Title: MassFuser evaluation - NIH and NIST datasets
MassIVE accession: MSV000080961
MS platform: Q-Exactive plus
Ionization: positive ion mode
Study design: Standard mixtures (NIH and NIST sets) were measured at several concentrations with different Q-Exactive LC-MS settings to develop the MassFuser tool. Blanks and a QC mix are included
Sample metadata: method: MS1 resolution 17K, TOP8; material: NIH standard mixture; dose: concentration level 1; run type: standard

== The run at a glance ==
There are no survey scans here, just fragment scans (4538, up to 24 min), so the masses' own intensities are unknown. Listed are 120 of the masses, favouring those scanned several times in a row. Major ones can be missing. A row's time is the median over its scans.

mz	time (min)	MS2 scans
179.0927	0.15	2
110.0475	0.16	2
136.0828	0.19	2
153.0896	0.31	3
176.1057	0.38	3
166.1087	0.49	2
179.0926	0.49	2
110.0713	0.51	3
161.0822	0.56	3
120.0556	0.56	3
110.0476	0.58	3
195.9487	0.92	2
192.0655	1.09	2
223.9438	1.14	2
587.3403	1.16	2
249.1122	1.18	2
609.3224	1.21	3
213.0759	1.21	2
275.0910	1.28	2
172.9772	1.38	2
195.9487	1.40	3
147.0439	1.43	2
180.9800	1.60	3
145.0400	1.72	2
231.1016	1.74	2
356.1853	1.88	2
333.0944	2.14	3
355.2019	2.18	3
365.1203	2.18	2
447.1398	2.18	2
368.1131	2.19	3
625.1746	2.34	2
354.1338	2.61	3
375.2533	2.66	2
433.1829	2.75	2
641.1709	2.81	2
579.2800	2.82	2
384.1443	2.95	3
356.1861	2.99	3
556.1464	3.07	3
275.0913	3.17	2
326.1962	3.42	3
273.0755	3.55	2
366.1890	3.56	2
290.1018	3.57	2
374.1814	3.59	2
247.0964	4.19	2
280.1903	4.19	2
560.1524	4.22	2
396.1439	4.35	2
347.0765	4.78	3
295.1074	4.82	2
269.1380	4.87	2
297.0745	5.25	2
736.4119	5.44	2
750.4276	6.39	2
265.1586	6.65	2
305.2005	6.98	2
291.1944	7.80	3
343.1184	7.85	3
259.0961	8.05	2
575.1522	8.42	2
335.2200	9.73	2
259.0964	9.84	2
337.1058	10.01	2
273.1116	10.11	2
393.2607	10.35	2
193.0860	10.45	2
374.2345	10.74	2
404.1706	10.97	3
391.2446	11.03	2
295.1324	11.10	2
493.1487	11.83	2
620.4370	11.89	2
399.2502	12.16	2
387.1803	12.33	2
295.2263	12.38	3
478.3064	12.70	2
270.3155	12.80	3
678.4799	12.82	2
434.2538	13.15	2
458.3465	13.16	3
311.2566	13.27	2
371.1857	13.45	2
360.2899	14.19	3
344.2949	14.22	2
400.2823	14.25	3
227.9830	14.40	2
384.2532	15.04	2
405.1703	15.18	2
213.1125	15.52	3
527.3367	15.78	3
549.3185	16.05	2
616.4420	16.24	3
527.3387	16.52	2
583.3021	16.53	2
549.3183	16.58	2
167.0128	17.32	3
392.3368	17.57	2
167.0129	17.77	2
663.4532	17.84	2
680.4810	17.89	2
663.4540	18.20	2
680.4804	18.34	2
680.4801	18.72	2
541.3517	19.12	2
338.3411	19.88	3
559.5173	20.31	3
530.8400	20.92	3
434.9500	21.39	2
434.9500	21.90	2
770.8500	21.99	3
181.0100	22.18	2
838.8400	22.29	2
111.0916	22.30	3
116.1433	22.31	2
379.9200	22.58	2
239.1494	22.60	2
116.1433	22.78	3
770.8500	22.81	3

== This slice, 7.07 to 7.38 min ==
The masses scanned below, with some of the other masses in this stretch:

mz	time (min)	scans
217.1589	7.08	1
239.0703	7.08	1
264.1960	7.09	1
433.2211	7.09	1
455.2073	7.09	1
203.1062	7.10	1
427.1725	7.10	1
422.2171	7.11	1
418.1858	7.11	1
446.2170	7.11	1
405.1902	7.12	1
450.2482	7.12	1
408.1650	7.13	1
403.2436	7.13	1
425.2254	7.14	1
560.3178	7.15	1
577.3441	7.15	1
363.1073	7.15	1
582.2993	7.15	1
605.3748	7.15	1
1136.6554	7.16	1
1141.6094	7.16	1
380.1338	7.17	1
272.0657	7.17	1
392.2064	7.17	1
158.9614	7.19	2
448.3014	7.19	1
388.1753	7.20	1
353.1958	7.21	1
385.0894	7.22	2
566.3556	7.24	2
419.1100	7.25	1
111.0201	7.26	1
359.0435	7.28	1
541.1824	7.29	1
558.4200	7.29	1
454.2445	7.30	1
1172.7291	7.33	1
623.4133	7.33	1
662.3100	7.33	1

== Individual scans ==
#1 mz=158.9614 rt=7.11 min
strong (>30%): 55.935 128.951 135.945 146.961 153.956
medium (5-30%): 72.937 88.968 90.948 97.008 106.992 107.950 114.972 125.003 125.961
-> Reads as salt cluster ion. Estimated probability 0.80.

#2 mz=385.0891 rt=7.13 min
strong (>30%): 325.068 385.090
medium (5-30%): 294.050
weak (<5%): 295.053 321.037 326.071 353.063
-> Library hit: methyl asterrate; C18H18O8; [M+Na]+; COC(=O)c1cc(O)cc(OC)c1Oc1cc(C)cc(O)c1C(=O)OC.
Peak formulas, by exact mass:
  m/z 385.090 C18H18NaO8+ precursor
  m/z 353.063 C17H14NaO7+ (loss of CH4O)
  m/z 325.068 C16H14NaO6+ (loss of C2H4O2)
  m/z 294.050 C15H11NaO5+•

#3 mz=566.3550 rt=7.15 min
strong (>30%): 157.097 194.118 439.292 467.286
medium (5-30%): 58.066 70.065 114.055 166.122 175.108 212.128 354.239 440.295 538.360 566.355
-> [M+H]+ of C28H47N5O7; a weak lead is CCC1OC(=O)CCNC(=O)C(C)N(C)C(=O)C(C(C)C)N(C)C(=O)C(C(C)CC)NC(=O)C2CCCN2C1=O or something close to it. Estimated probability 0.52.
Peak formulas, by exact mass:
  m/z 566.355 C28H48N5O7+ precursor
  m/z 538.360 C27H48N5O6+ (loss of CO)
  m/z 467.286 C23H39N4O6+ (loss of C5H9NO)
  m/z 439.292 C22H39N4O5+
  m/z 354.239 C18H32N3O4+
  m/z 212.128 C11H18NO3+
  m/z 194.118 C11H16NO2+
  m/z 175.108 C7H15N2O3+
  m/z 166.122 C10H16NO+
  m/z 157.097 C7H13N2O2+
  m/z 114.055 C5H8NO2+
  m/z 70.065 C4H8N+
  m/z 58.066 C3H8N+

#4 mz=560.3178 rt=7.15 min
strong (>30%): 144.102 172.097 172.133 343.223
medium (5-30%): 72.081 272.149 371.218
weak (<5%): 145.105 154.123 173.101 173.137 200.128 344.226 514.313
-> Ion C26H46N3O10+, likely [M+H]+ of C26H45N3O10; structure open. Estimated probability 0.78. Class: Peptidomimetics.
Ranked candidates for C26H45N3O10 [M+H]+:
  CC(O)C(=O)NC(C(=O)OC(C(=O)NC(C(=O)OC(C)C(=O)NC(C(=O)O)C(C)C)C(C)C)C(C)C)C(C)C, p=0.18
  CC(OC(=O)C(NC(=O)C(OC(=O)C(NC(=O)C(C)OC(=O)C(N)C(C)C)C(C)C)C(C)C)C(C)C)C(=O)O, p=0.05
  none of these, p=0.77
Peak formulas, by exact mass:
  m/z 371.218 C18H31N2O6+
  m/z 343.223 C17H31N2O5+
  m/z 272.149 C13H22NO5+
  m/z 172.133 C9H18NO2+
  m/z 172.097 C8H14NO3+
  m/z 144.102 C7H14NO2+
  m/z 72.081 C4H10N+

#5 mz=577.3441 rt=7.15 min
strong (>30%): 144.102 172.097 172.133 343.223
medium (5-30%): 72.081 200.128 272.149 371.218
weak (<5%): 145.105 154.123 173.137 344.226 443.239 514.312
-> Appears at about the same time as scan 4, and the two masses fit one molecule, C26H45N3O10, as [M+H]+ there and [M+NH4]+ here. [M+NH4]+ of C26H45N3O10; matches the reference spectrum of CC(O)C(=O)NC(C(=O)OC(C(=O)NC(C(=O)OC(C)C(=O)NC(C(=O)O)C(C)C)C(C)C)C(C)C)C(C)C.
Peak formulas, by exact mass:
  m/z 514.312 C25H44N3O8+ (loss of CH5NO2)
  m/z 443.239 C21H35N2O8+
  m/z 371.218 C18H31N2O6+
  m/z 343.223 C17H31N2O5+ (piece *C(NC(=O)C(OC(=O)C(NC(=O)C(C)O)C(C)C)C(C)C)C(C)C)
  m/z 272.149 C13H22NO5+
  m/z 200.128 C10H18NO3+
  m/z 172.133 C9H18NO2+
  m/z 172.097 C8H14NO3+
  m/z 154.123 C9H16NO+
  m/z 144.102 C7H14NO2+ (piece *C(NC(=O)C(C)O)C(C)C)
  m/z 72.081 C4H10N+ valine immonium

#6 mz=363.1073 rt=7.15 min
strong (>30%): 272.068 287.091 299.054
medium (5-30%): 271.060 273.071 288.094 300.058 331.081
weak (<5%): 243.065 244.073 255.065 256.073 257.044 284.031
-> Elutes with scan 2, and the two masses fit one molecule, C18H18O8, as [M+Na]+ there and [M+H]+ here. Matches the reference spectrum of methyl asterrate. Formula C18H18O8, ion [M+H]+, structure COC(=O)c1cc(O)cc(OC)c1Oc1cc(C)cc(O)c1C(=O)OC. Compound class: Benzenoids / Benzene and substituted derivatives.
Peak formulas, by exact mass:
  m/z 331.081 C17H15O7+ (loss of CH4O)
  m/z 299.054 C16H11O6+
  m/z 287.091 C16H15O5+ (loss of C2H4O3)
  m/z 272.068 C15H12O5+•
  m/z 271.060 C15H11O5+ (loss of C3H8O3)
  m/z 257.044 C14H9O5+
  m/z 255.065 C15H11O4+
  m/z 243.065 C14H11O4+

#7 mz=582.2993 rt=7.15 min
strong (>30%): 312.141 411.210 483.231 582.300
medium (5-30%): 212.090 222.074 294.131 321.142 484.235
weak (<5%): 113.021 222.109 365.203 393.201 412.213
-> Appears at about the same time as scan 5, and the two masses fit one molecule, C26H45N3O10, as [M+NH4]+ there and [M+Na]+ here. C26H45N3O10, [M+Na]+, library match (level 2). SMILES CC(O)C(=O)NC(C(=O)OC(C(=O)NC(C(=O)OC(C)C(=O)NC(C(=O)O)C(C)C)C(C)C)C(C)C)C(C)C.
Peak formulas, by exact mass:
  m/z 582.300 C26H45N3NaO10+ precursor
  m/z 483.231 C21H36N2NaO9+ (loss of C5H9NO)
  m/z 411.210 C18H32N2NaO7+
  m/z 365.203 C17H30N2NaO5+
  m/z 321.142 C14H22N2NaO5+
  m/z 222.109 C7H16N3O5+
  m/z 222.074 C9H13NNaO4+
  m/z 212.090 C8H15NNaO4+
  m/z 113.021 C3H6NaO3+

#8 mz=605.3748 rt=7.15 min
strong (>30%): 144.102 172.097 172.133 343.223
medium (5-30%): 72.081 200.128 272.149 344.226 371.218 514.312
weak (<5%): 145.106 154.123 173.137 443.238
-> Ion C28H53N4O10+, likely [M+NH4]+ of C28H49N3O10; structure open. Estimated probability 0.95.
Ranked candidates for C28H49N3O10 [M+NH4]+:
  CCOC(=O)C(NC(=O)C(C)OC(=O)C(NC(=O)C(OC(=O)C(NC(=O)C(C)O)C(C)C)C(C)C)C(C)C)C(C)C (in silico), p=0.18
  CC(O)C(=O)NC(C(=O)OC(C(=O)NC(C(=O)OC(C(=O)NC(C(=O)O)C(C)C)C(C)C)C(C)C)C(C)C)C(C)C (in silico), p=0.03
  none of these, p=0.79
Peak formulas, by exact mass:
  m/z 514.312 C25H44N3O8+ (loss of C3H9NO2)
  m/z 371.218 C18H31N2O6+
  m/z 343.223 C17H31N2O5+
  m/z 272.149 C13H22NO5+
  m/z 200.128 C10H18NO3+
  m/z 172.133 C9H18NO2+
  m/z 172.097 C8H14NO3+
  m/z 144.102 C7H14NO2+
  m/z 72.081 C4H10N+

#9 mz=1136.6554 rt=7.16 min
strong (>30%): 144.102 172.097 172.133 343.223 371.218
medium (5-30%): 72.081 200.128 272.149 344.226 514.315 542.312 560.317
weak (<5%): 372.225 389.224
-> Elutes with scan 5, and together they fit one molecule, C26H45N3O10, as [M+NH4]+ there and [2M+NH4]+ here. Likely CC(O)C(=O)NC(C(=O)OC(C(=O)NC(C(=O)OC(C)C(=O)NC(C(=O)O)C(C)C)C(C)C)C(C)C)C(C)C or a close isomer (C26H45N3O10, [2M+NH4]+). Estimated probability 0.86. Class: Peptidomimetics. This ion alone may not settle the call.
Peak formulas, by exact mass:
  m/z 272.149 C13H22NO5+
  m/z 200.128 C10H18NO3+
  m/z 172.133 C9H18NO2+
  m/z 172.097 C8H14NO3+
  m/z 144.102 C7H14NO2+
  m/z 72.081 C4H10N+

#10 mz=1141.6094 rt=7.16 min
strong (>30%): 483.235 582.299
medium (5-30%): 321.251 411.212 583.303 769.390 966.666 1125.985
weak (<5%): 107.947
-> Comes out with scan 5, and the two masses fit one molecule, C26H45N3O10, as [M+NH4]+ there and [2M+Na]+ here. That would make the ion C52H90N6NaO20+.

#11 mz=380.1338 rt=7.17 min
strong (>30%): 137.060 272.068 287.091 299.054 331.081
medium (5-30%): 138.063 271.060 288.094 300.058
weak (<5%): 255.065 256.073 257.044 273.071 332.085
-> Comes out with scan 2, and the two masses fit one molecule, C18H18O8, as [M+Na]+ there and [M+NH4]+ here. Tentative: methyl asterrate (C18H18O8, [M+NH4]+), COC(=O)c1cc(O)cc(OC)c1Oc1cc(C)cc(O)c1C(=O)OC, or a close isomer.
Peak formulas, by exact mass:
  m/z 331.081 C17H15O7+
  m/z 299.054 C16H11O6+
  m/z 287.091 C16H15O5+ (loss of C2H7NO3)
  m/z 272.068 C15H12O5+•
  m/z 271.060 C15H11O5+
  m/z 255.065 C15H11O4+

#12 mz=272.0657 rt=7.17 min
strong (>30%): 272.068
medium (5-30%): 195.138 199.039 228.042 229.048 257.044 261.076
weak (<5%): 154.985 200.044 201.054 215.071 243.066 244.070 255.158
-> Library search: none. Formula: undetermined.

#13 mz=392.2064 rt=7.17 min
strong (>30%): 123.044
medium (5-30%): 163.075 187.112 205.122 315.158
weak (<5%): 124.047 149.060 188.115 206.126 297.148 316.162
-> C21H26O6, seen as [M+NH4]+. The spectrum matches 1,7-bis(3,4-dihydroxyphenyl)heptan-3-yl acetate, c1(CCC(CCCCc2ccc(O)c(O)c2)OC(C)=O)ccc(O)c(O)c1 (MSI level 2).
Peak formulas, by exact mass:
  m/z 315.158 C19H23O4+ (piece *C(CCCCc1ccc(O)c(O)c1)CCc1ccc(O)c(O)c1)
  m/z 297.148 C19H21O3+
  m/z 205.122 C13H17O2+
  m/z 187.112 C13H15O+
  m/z 163.075 C10H11O2+
  m/z 149.060 C9H9O2+
  m/z 123.044 C7H7O2+ (piece *Cc1ccc(O)c(O)c1)

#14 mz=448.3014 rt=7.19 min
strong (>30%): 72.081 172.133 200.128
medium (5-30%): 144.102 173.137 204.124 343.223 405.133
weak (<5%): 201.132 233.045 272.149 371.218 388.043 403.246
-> Ion C21H42N3O7+, likely [M+NH4]+ of C21H38N2O7; structure open. Estimated probability 0.85.
Peak formulas, by exact mass:
  m/z 343.223 C17H31N2O5+
  m/z 233.045 C12H9O5+
  m/z 204.124 C9H18NO4+
  m/z 200.128 C10H18NO3+
  m/z 172.133 C9H18NO2+
  m/z 144.102 C7H14NO2+
  m/z 72.081 C4H10N+

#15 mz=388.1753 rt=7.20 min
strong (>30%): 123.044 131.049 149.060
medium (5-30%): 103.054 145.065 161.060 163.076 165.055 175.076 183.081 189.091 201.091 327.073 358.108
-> Ion C21H26NO6+, likely [M+NH4]+ of C21H22O6; structure open. Estimated probability 0.96.
Peak formulas, by exact mass:
  m/z 201.091 C13H13O2+
  m/z 189.091 C12H13O2+
  m/z 183.081 C13H11O+
  m/z 175.076 C11H11O2+
  m/z 165.055 C9H9O3+
  m/z 163.076 C10H11O2+
  m/z 161.060 C10H9O2+
  m/z 149.060 C9H9O2+
  m/z 145.065 C10H9O+
  m/z 131.049 C9H7O+
  m/z 123.044 C7H7O2+
  m/z 103.054 C8H7+

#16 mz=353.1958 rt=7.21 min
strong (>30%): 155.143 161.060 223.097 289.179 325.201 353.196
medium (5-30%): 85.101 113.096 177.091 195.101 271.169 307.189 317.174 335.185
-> Composition C19H29O6+; not identified further. Estimated probability 0.98.
Peak formulas, by exact mass:
  m/z 353.196 C19H29O6+ precursor
  m/z 335.185 C19H27O5+ (loss of H2O)
  m/z 325.201 C18H29O5+ (loss of CO)
  m/z 317.174 C19H25O4+ (loss of 2 H2O)
  m/z 307.189 C18H27O4+ (loss of CH2O2)
  m/z 289.179 C18H25O3+ (loss of CH2O2 + H2O)
  m/z 271.169 C18H23O2+
  m/z 223.097 C12H15O4+
  m/z 195.101 C11H15O3+
  m/z 177.091 C11H13O2+
  m/z 161.060 C10H9O2+
  m/z 155.143 C10H19O+
  m/z 113.096 C7H13O+
  m/z 85.101 C6H13+

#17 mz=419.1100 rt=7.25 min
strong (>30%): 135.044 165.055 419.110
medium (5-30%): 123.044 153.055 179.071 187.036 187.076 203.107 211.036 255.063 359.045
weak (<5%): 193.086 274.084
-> Likely CC=CC1=CC2=CC(=O)C(C)(OC(=O)c3c(C)cc(O)cc3OC)C(=O)C2=CO1 or a close isomer (C22H20O7, [M+Na]+). Estimated probability 0.74.
Ranked candidates for C22H20O7 [M+Na]+:
  CC=CC1=CC2=CC(=O)C(C)(OC(=O)c3c(C)cc(O)cc3OC)C(=O)C2=CO1, p=0.33
  none of these, p=0.67
Peak formulas, by exact mass:
  m/z 419.110 C22H20NaO7+ precursor
  m/z 255.063 C13H12NaO4+
  m/z 211.036 C11H8NaO3+
  m/z 203.107 C13H15O2+
  m/z 193.086 C11H13O3+
  m/z 187.076 C12H11O2+
  m/z 187.036 C9H8NaO3+
  m/z 179.071 C10H11O3+
  m/z 165.055 C9H9O3+
  m/z 153.055 C8H9O3+
  m/z 135.044 C8H7O2+
  m/z 123.044 C7H7O2+

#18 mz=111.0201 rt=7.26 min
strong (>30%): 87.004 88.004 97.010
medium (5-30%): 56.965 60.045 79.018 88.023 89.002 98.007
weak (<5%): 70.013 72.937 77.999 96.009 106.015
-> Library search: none. Formula: undetermined.

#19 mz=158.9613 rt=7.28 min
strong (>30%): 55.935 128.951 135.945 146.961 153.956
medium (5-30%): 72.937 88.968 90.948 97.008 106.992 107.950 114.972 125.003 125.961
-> Reads as salt cluster ion. Estimated probability 0.80.

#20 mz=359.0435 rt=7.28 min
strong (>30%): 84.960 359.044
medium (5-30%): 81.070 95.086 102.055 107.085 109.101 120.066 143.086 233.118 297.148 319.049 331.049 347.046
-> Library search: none. Formula: undetermined. Mass differences fit CO to 331.049. By mass alone: 143.086 C11H11+, 120.066 C4H10NO3+, 109.101 C8H13+, 107.085 C8H11+, 102.055 C4H8NO2+, 95.086 C7H11+, 81.070 C6H9+.

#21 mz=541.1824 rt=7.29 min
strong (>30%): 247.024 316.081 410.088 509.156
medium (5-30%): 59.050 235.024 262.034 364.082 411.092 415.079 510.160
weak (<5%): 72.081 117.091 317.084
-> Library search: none. Formula: undetermined. Mass differences fit CH4O to 509.156. By mass alone: 59.050 C3H7O+.

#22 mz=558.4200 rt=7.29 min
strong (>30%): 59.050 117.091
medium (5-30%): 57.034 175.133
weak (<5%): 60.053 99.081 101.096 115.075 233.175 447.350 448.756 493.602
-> PPG (9), CC(O)COC(C)COC(C)COC(C)COC(C)COC(C)COC(C)COC(C)COC(C)CO; C27H56O10, [M+NH4]+. No standard was run. Estimated probability 0.97. Class: Organooxygen compounds.
Ranked candidates for C27H56O10 [M+NH4]+:
  PPG (9), CC(O)COC(C)COC(C)COC(C)COC(C)COC(C)COC(C)COC(C)COC(C)CO, p=0.97
  none of these, p=0.03
Peak formulas, by exact mass:
  m/z 233.175 C12H25O4+
  m/z 175.133 C9H19O3+
  m/z 117.091 C6H13O2+
  m/z 59.050 C3H7O+
  m/z 57.034 C3H5O+

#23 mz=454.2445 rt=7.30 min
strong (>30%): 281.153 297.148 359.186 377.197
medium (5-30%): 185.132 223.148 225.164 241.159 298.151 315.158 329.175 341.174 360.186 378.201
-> Ion C23H36NO8+, likely [M+NH4]+ of C23H32O8; structure open. Estimated probability 0.91.
Peak formulas, by exact mass:
  m/z 377.197 C21H29O6+ (loss of C2H7NO2)
  m/z 359.186 C21H27O5+
  m/z 341.174 C21H25O4+
  m/z 329.175 C20H25O4+
  m/z 241.159 C17H21O+
  m/z 225.164 C17H21+
  m/z 223.148 C17H19+
  m/z 185.132 C14H17+

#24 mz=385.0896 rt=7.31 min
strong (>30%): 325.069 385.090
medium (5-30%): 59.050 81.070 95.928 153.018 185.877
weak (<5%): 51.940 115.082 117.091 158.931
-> Best ion formula, uncertain: C18H18NaO8+. Estimated probability 0.82.
Ranked candidates for C18H18O8 [M+Na]+:
  COC1=CC(=O)c2c(O)c3c(c(O)c2C1=O)CC(C)(O)C(OC(C)=O)C3, p=0.16
  none of these, p=0.84
Peak formulas, by exact mass:
  m/z 385.090 C18H18NaO8+ precursor
  m/z 325.069 C16H14NaO6+ (loss of C2H4O2)
  m/z 153.018 C7H5O4+
  m/z 117.091 C6H13O2+
  m/z 81.070 C6H9+
  m/z 59.050 C3H7O+

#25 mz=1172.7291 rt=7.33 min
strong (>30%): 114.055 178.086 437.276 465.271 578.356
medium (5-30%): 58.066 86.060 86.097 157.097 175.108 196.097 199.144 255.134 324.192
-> Best ion formula, uncertain: C58H98N11O14+. Estimated probability 0.89. Class: Peptidomimetics.
Peak formulas, by exact mass:
  m/z 255.134 C12H19N2O4+
  m/z 199.144 C10H19N2O2+
  m/z 196.097 C10H14NO3+
  m/z 178.086 C10H12NO2+
  m/z 175.108 C7H15N2O3+
  m/z 157.097 C7H13N2O2+
  m/z 114.055 C5H8NO2+
  m/z 86.097 C5H12N+
  m/z 86.060 C4H8NO+
  m/z 58.066 C3H8N+

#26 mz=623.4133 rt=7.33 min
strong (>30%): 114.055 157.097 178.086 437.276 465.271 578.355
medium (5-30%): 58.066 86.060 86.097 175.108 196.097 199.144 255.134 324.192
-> Ion C31H55N6O7+, likely [M+NH4]+ of C31H51N5O7; structure open. Estimated probability 0.80.
Peak formulas, by exact mass:
  m/z 578.355 C29H48N5O7+ (loss of C2H7N)
  m/z 465.271 C23H37N4O6+
  m/z 437.276 C22H37N4O5+
  m/z 324.192 C16H26N3O4+
  m/z 255.134 C12H19N2O4+
  m/z 199.144 C10H19N2O2+
  m/z 196.097 C10H14NO3+
  m/z 178.086 C10H12NO2+
  m/z 175.108 C7H15N2O3+
  m/z 157.097 C7H13N2O2+
  m/z 114.055 C5H8NO2+
  m/z 86.097 C5H12N+
  m/z 86.060 C4H8NO+
  m/z 58.066 C3H8N+

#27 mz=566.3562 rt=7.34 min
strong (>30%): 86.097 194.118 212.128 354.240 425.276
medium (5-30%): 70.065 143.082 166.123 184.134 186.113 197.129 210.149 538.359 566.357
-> Ion C28H48N5O7+, likely [M+H]+ of C28H47N5O7; structure open. Estimated probability 0.88.
Ranked candidates for C28H47N5O7 [M+H]+:
  Trichodestruxin D, CC(C)CC1OC(=O)CCNC(=O)C(C)NC(=O)C(C(C)C)N(C)C(=O)C(C(C)C)NC(=O)C2CCCN2C1=O, p=0.36
  none of these, p=0.64
Peak formulas, by exact mass:
  m/z 566.357 C28H48N5O7+ precursor
  m/z 538.359 C27H48N5O6+ (loss of CO)
  m/z 425.276 C21H37N4O5+
  m/z 354.240 C18H32N3O4+
  m/z 212.128 C11H18NO3+
  m/z 210.149 C12H20NO2+
  m/z 197.129 C10H17N2O2+
  m/z 194.118 C11H16NO2+
  m/z 186.113 C9H16NO3+
  m/z 184.134 C10H18NO2+
  m/z 166.123 C10H16NO+
  m/z 143.082 C6H11N2O2+
  m/z 86.097 C5H12N+
  m/z 70.065 C4H8N+

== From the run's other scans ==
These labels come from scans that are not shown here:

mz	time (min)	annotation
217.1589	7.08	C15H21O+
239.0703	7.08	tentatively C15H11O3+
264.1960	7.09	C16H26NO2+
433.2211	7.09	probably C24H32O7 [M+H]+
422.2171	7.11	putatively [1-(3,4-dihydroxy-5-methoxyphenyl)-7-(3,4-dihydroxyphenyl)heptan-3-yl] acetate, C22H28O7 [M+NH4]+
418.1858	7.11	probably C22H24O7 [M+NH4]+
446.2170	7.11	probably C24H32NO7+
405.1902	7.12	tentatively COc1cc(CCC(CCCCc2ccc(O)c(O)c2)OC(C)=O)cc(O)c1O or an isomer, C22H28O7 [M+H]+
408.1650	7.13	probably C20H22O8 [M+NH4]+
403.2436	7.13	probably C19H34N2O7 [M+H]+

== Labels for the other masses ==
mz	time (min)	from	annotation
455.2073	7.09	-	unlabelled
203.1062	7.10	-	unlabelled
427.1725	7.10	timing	probably [M+Na]+ of the molecule that gives 422.2171 (C22H28O7)
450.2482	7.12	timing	probably [M+NH4]+ of the molecule that gives 433.2211 (C24H32O7)
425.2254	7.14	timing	probably [M+Na]+ of the molecule that gives 403.2436 (C19H34N2O7)
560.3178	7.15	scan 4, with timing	probably [M+H]+ of the molecule that gives 577.3441 (C26H45N3O10)
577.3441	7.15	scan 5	putatively CC(O)C(=O)NC(C(=O)OC(C(=O)NC(C(=O)OC(C)C(=O)NC(C(=O)O)C(C)C)C(C)C)C(C)C)C(C)C, C26H45N3O10 [M+NH4]+
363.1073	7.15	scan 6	putatively methyl asterrate, C18H18O8 [M+H]+
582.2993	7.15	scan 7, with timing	probably [M+Na]+ of the molecule that gives 577.3441 (C26H45N3O10)
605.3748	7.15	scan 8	probably C28H49N3O10 [M+NH4]+
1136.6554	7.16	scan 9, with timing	probably [2M+NH4]+ of the molecule that gives 577.3441 (C26H45N3O10)
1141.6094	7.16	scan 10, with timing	probably [2M+Na]+ of the molecule that gives 577.3441 (C26H45N3O10)
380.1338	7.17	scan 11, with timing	probably [M+NH4]+ of the molecule that gives 363.1073 (putatively methyl asterrate)
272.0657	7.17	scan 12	unlabelled
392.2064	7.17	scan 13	putatively 1,7-bis(3,4-dihydroxyphenyl)heptan-3-yl acetate, C21H26O6 [M+NH4]+
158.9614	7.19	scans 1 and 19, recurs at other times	probably a salt cluster ion (perhaps background, or a peak's tail)
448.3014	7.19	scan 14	probably C21H38N2O7 [M+NH4]+
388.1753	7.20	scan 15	probably C21H22O6 [M+NH4]+
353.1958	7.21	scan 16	C19H29O6+
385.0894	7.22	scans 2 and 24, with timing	probably [M+Na]+ of the molecule that gives 363.1073 (putatively methyl asterrate)
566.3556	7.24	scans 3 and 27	tentatively CCC1OC(=O)CCNC(=O)C(C)N(C)C(=O)C(C(C)C)N(C)C(=O)C(C(C)CC)NC(=O)C2CCCN2C1=O or an isomer, C28H47N5O7 [M+H]+
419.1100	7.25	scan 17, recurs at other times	likely CC=CC1=CC2=CC(=O)C(C)(OC(=O)c3c(C)cc(O)cc3OC)C(=O)C2=CO1 or an isomer, C22H20O7 [M+Na]+ (perhaps background, or a peak's tail)
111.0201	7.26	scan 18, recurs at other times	unlabelled (perhaps background, or a peak's tail)
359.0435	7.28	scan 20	unlabelled
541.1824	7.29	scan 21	unlabelled
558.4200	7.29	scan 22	PPG (9), C27H56O10 [M+NH4]+, usually a lab contaminant
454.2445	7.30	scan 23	probably C23H32O8 [M+NH4]+
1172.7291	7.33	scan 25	tentatively C58H98N11O14+
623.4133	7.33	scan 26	probably C31H51N5O7 [M+NH4]+
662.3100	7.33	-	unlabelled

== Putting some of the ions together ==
- At 7.09 min, 2 masses probably come from one molecule, C24H32O7: 433.2211 [M+H]+ and 450.2482 [M+NH4]+.
- At 7.11 min, 2 masses probably come from one molecule, putatively [1-(3,4-dihydroxy-5-methoxyphenyl)-7-(3,4-dihydroxyphenyl)heptan-3-yl] acetate (C22H28O7): 422.2171 [M+NH4]+ and 427.1725 [M+Na]+.
- At 7.13 min, 2 masses probably come from one molecule, C19H34N2O7: 403.2436 [M+H]+ and 425.2254 [M+Na]+.
- At 7.15 min, 5 masses probably come from one molecule, putatively CC(O)C(=O)NC(C(=O)OC(C(=O)NC(C(=O)OC(C)C(=O)NC(C(=O)O)C(C)C)C(C)C)C(C)C)C(C)C (C26H45N3O10): 577.3441 [M+NH4]+, 560.3178 [M+H]+, 582.2993 [M+Na]+, 1141.6094 [2M+Na]+ and 1136.6554 [2M+NH4]+.
- At 7.15 min, 3 masses probably come from one molecule, putatively methyl asterrate (C18H18O8): 363.1073 [M+H]+, 385.0894 [M+Na]+ and 380.1338 [M+NH4]+.